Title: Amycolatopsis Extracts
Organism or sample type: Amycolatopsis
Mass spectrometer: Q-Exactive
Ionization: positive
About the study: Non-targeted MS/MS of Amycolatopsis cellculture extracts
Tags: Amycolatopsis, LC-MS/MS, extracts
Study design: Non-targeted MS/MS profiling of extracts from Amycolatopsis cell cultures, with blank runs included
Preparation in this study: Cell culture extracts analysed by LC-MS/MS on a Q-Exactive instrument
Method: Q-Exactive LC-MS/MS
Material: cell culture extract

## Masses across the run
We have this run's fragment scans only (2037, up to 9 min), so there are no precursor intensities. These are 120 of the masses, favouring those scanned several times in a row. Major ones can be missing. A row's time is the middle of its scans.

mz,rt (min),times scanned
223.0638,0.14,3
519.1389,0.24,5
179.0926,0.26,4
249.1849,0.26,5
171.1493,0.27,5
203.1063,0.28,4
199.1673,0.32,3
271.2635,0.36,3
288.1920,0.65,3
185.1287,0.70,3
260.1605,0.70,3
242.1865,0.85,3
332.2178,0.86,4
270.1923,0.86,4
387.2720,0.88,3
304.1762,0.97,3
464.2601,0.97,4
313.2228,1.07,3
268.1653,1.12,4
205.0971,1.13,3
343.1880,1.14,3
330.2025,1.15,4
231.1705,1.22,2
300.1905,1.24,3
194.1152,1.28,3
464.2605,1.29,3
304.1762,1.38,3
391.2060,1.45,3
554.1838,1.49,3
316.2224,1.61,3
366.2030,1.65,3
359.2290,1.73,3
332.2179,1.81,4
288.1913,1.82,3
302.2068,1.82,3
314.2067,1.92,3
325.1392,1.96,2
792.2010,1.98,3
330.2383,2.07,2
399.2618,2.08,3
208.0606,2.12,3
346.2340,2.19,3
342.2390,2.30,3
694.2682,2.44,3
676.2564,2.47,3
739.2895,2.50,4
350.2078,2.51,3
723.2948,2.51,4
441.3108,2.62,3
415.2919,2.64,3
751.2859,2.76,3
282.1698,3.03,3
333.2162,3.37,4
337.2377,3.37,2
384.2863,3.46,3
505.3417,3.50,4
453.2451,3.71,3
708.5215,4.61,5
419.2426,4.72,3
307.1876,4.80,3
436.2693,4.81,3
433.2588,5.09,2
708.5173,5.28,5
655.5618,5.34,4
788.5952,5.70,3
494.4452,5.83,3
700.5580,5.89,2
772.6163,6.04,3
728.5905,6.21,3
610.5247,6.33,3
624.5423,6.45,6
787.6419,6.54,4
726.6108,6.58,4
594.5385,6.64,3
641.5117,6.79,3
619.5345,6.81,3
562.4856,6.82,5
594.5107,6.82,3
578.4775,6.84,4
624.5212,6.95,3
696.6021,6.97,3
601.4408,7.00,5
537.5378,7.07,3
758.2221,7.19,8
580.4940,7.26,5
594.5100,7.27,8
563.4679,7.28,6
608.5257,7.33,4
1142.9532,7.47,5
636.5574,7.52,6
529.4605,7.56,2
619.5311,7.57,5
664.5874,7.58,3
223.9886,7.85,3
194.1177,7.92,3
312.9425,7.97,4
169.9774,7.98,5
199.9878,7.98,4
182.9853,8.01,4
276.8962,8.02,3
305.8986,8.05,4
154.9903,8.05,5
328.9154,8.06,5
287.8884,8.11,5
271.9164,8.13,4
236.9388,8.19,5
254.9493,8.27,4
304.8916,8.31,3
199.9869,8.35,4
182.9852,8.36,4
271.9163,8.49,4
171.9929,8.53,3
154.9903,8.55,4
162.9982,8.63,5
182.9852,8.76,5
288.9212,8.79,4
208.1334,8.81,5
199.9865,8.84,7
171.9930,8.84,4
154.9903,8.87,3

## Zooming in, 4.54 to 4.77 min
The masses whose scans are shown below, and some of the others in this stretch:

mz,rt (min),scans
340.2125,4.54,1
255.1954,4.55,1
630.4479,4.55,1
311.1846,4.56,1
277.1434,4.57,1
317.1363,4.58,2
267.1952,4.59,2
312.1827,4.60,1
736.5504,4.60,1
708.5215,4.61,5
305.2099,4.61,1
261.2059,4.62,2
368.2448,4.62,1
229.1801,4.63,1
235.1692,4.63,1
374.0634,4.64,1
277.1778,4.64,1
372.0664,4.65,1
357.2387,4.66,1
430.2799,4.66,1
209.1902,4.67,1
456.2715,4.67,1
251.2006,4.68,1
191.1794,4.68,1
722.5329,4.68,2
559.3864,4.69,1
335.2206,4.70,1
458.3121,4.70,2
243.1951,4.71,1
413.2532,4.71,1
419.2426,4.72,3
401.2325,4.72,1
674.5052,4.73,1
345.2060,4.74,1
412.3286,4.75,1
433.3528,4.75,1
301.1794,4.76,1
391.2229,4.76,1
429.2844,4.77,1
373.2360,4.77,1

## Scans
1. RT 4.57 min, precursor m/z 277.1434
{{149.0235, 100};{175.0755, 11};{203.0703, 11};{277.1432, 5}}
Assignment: Composition C16H21O4+; not identified further.

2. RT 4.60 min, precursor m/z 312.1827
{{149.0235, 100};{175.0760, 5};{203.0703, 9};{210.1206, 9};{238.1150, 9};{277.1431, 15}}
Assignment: Fragments: 277.1431 C16H21O4+, 149.0235 C8H5O3+. Ion C16H26NO5+, likely [M+NH4]+ of C16H22O5; structure open.

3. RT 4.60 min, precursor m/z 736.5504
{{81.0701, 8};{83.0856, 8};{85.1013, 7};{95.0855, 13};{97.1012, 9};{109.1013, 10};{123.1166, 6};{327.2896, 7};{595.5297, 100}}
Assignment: Mass differences fit C2H8NO4P to 595.5297. Fragments with one fitting formula: 109.1013 C8H13+, 97.1012 C7H13+, 95.0855 C7H11+, 83.0856 C6H11+, 81.0701 C6H9+. Tentative formulas, best first: C39H79NO9P+, score 0.59; C46H74NO6+, score 0.40. If right, neutral C39H78NO9P, [M+H]+. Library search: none.

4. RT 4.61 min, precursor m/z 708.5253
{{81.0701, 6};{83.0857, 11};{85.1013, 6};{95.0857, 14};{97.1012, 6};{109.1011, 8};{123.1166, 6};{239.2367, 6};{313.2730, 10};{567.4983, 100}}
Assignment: Tentative formulas, best first: C37H74NO11+, score 0.74. If right, neutral C37H70O11, [M+NH4]+. If C37H74NO11+: peaks explained: 567.4983 C35H67O5+, 95.0857 C7H11+. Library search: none.

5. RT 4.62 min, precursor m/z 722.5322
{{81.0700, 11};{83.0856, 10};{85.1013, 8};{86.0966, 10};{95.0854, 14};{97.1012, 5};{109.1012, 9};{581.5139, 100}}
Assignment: Mass differences fit C2H8NO4P to 581.5139. Tentative composition C38H77NO9P+.

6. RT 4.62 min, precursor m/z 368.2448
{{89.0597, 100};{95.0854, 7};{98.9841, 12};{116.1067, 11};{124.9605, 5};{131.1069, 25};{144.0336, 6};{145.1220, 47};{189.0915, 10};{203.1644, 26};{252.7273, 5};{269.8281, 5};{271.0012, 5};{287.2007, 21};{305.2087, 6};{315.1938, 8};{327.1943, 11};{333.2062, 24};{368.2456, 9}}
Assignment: Tentative composition C20H34NO5+. This scan alone may not settle the call.

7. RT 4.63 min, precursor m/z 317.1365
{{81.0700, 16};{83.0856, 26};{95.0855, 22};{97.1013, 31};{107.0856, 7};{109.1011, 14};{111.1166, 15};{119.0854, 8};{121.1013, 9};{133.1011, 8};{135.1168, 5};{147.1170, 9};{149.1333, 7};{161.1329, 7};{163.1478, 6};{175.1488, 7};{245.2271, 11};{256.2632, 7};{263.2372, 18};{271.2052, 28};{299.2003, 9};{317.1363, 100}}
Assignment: Assigned ions: 97.1013 C7H13+, 95.0855 C7H11+, 83.0856 C6H11+. Ion C16H22NaO5+, likely [M+Na]+ of C16H22O5; structure open.

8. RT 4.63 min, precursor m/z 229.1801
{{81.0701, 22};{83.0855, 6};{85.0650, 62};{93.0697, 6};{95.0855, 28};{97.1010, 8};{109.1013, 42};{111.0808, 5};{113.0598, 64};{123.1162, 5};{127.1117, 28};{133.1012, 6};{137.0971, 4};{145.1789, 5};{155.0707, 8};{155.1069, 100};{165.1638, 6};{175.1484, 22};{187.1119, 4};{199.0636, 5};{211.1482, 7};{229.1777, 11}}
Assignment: Fragments: 155.1069 C9H15O2+, 127.1117 C8H15O+, 113.0598 C6H9O2+, 109.1013 C8H13+, 95.0855 C7H11+, 85.0650 C5H9O+. Ion C13H25O3+, likely [M+H]+ of C13H24O3; structure open.

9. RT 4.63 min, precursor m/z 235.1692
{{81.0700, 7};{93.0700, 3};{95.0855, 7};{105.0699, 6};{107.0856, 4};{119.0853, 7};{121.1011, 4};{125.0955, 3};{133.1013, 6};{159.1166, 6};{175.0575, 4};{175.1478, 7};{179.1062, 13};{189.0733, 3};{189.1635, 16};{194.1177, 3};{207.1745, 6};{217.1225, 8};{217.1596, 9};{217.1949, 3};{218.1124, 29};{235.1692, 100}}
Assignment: Mass differences fit H2O to 217.1596, CH2O2 to 189.1635, C4H8 to 179.1062, C2H4O2 to 175.1478. Composition C15H23O2+; not identified further.
Ranked candidates for C15H22O2 [M+H]+:
Polygodial, CC1(C)CCCC2(C)C(C=O)C(C=O)=CCC12, p=26%
Valerenic acid, CC(=CC1CCC(C)C2CCC(C)=C12)C(=O)O, p=13%
none of these, p=61%

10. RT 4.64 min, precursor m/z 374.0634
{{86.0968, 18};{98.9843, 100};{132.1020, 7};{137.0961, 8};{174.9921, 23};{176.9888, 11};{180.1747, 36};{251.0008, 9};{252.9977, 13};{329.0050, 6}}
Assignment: Fragments with one fitting formula: 137.0961 C9H13O+, 132.1020 C6H14NO2+, 86.0968 C5H12N+. Commonly read as 86.0968 (leucine or isoleucine immonium), though other structures fit. Formula: undetermined. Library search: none.

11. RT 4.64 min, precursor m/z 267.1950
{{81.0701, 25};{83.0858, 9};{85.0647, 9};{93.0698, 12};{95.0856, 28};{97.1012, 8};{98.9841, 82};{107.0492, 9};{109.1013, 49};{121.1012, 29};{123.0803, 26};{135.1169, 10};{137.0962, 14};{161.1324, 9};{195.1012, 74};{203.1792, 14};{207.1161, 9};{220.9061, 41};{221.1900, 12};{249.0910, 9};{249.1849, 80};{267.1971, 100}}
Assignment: Mass differences fit H2O to 249.1849, CH2O2 to 221.1900, CH2O2 + H2O to 203.1792. Composition C16H27O3+; not identified further.

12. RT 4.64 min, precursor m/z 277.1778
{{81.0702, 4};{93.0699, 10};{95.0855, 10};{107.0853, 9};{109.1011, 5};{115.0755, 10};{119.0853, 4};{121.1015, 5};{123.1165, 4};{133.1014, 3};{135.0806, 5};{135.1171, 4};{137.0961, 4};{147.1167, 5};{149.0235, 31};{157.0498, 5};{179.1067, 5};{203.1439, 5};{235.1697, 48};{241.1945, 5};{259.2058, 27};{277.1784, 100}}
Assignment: Composition C15H26NaO3+; not identified further. Another ion of the same compound would help confirm this.

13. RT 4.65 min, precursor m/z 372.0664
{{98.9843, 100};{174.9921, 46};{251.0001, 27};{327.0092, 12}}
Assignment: Mass differences fit C2H7N to 327.0092. Tentative formulas, best first: C9H20NNaO11P+, score 0.36. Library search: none.

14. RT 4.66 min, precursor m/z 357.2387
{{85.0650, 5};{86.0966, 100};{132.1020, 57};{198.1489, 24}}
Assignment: Ion C18H33N2O5+, likely [M+H]+ of C18H32N2O5; structure open. Likely class: Carboxylic acids and derivatives.

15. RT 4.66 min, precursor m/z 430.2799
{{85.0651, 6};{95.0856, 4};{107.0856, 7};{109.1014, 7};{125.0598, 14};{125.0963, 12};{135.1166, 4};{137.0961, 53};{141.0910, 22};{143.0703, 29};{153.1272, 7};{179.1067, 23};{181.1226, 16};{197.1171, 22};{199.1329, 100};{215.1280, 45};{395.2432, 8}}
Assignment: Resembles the [M+NH4]+ spectrum of 2-[5-[2-[2-[5-(2-oxopropyl)oxolan-2-yl]propanoyloxy]butyl]oxolan-2-yl]propanoic acid (CCC(CC1CCC(C(C)C(=O)O)O1)OC(=O)C(C)C1CCC(CC(C)=O)O1, m/z 416.2643); the precursor differs by +CH2. Ion C22H40NO7+, neutral C22H36O7. Reads as one more CH2 (methylated form or homolog). The scaffold is a hypothesis.

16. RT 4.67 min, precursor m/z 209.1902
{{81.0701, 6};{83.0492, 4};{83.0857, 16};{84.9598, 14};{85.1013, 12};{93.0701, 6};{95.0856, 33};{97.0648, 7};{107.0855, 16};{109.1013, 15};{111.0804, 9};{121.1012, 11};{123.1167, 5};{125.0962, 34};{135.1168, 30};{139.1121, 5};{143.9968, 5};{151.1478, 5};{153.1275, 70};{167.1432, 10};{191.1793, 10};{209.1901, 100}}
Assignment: Composition C14H25O+; not identified further.

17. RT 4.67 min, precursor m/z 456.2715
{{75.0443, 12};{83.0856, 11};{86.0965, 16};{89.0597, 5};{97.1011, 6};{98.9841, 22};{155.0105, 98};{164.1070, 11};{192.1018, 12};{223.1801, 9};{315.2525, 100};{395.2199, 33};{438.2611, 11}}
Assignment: Ion C20H43NO8P+, likely [M+H]+ of C20H42NO8P; structure open. Likely class: Glycerophospholipids.

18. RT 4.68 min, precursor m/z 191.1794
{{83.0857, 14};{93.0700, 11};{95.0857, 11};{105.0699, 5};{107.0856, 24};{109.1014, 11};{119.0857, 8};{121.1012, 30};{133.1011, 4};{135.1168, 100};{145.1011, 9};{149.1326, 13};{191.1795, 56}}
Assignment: Peaks explained: 135.1168 C10H15+, 121.1012 C9H13+. Composition C14H23+; not identified further.

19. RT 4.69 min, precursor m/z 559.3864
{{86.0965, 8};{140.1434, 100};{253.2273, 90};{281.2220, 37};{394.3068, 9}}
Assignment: Ion C31H51N4O5+, likely [M+H]+ of C31H50N4O5; structure open.
Ranked candidates for C31H50N4O5 [M+H]+:
CC1CN(C(C)CO)C(=O)Cc2cc(NC(=O)NC3CCCCC3)cc(O)c2OC1CN(C)CC1CCCCC1 (in silico), p=12%
CC1(C)CC(OC(=O)c2cnc(COC3CCC(C(=O)OC4CC(C)(C)NC(C)(C)C4)CC3)nc2)CC(C)(C)N1, p=7%
none of these, p=81%

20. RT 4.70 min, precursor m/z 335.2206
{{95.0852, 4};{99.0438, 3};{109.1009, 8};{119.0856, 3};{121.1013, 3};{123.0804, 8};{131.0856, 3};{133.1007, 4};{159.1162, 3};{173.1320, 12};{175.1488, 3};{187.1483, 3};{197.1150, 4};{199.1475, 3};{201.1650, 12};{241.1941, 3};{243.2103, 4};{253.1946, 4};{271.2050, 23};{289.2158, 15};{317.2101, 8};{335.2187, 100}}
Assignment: Mass differences fit H2O to 317.2101, CH2O2 to 289.2158, CH2O2 + H2O to 271.2050. Fragments with one fitting formula: 173.1320 C13H17+, 133.1007 C10H13+, 123.0804 C8H11O+, 109.1009 C8H13+, 95.0852 C7H11+. Formula: undetermined. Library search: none.

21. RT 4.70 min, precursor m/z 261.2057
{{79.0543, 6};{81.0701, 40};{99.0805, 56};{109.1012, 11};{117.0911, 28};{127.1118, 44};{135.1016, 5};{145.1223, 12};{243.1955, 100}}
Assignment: Ion C14H29O4+, likely [M+H]+ of C14H28O4; structure open. Likely class: Fatty Acyls.

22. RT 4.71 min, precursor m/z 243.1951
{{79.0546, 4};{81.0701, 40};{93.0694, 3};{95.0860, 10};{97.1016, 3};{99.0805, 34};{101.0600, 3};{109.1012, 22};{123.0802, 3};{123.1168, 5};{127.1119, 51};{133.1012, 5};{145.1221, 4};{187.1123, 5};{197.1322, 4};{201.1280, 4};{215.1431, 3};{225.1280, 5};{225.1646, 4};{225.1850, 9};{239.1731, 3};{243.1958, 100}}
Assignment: Composition C14H27O3+; not identified further.

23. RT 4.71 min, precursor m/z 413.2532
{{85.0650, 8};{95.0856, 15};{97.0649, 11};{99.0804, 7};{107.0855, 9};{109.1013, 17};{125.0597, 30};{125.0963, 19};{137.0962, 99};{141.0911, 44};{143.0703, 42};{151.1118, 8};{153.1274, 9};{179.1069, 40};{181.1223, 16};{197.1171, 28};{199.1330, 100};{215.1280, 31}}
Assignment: Appears at about the same time as scan 15, and together they fit one molecule, C22H36O7, as [M+NH4]+ there and [M+H]+ here. That would make the ion C22H37O7+.

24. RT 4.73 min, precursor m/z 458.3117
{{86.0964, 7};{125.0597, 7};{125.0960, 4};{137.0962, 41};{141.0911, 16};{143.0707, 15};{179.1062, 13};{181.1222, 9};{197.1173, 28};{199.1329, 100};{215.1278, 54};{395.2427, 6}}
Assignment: Ion C24H44NO7+, likely [M+NH4]+ of C24H40O7; structure open.
Ranked candidates for C24H40O7 [M+NH4]+:
CCOC(=O)C(C)C1CCC(CC(CC)OC(=O)C(C)C2CCC(CC(=O)CC)O2)O1 (in silico), p=13%
none of these, p=87%

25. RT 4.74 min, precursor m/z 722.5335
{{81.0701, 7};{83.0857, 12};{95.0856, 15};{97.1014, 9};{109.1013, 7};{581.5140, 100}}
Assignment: Mass differences fit C2H8NO4P to 581.5140. Tentative composition C38H77NO9P+.

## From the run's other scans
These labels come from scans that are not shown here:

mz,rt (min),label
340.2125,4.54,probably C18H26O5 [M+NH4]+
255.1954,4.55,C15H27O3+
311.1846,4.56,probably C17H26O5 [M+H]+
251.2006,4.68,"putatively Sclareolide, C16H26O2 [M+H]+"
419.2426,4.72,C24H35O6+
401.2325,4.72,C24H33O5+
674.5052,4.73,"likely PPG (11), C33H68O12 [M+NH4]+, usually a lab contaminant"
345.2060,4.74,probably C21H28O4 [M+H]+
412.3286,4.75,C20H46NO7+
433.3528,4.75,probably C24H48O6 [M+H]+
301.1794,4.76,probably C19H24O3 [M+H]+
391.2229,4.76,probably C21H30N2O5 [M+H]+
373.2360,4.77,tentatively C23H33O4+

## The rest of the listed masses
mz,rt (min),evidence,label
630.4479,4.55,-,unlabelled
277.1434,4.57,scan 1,C16H21O4+
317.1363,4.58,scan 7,probably C16H22O5 [M+Na]+
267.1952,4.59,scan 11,C16H27O3+
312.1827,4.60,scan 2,probably C16H22O5 [M+NH4]+
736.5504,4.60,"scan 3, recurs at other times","unlabelled (perhaps background, or a peak's tail)"
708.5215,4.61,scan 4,unlabelled
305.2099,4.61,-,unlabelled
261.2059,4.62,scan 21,probably C14H28O4 [M+H]+
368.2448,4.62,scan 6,tentatively C20H34NO5+
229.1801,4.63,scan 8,probably C13H24O3 [M+H]+
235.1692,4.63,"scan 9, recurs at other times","C15H23O2+ (perhaps background, or a peak's tail)"
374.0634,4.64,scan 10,unlabelled
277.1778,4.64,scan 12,probably C15H26NaO3+
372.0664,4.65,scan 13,unlabelled
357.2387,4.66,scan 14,probably C18H32N2O5 [M+H]+
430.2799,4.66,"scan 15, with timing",probably [M+NH4]+ of the molecule that gives 413.2532 (C22H36O7)
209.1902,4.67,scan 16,C14H25O+
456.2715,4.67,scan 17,probably C20H42NO8P [M+H]+
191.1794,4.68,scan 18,C14H23+
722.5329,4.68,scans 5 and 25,tentatively C38H77NO9P+
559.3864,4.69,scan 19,probably C31H50N4O5 [M+H]+
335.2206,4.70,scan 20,unlabelled
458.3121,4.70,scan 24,probably C24H40O7 [M+NH4]+
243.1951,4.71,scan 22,C14H27O3+
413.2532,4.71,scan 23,probably C22H36O7 [M+H]+
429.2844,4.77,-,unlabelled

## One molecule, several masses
- At 4.71 min, 2 masses probably come from one molecule, C22H36O7: 413.2532 [M+H]+ and 430.2799 [M+NH4]+.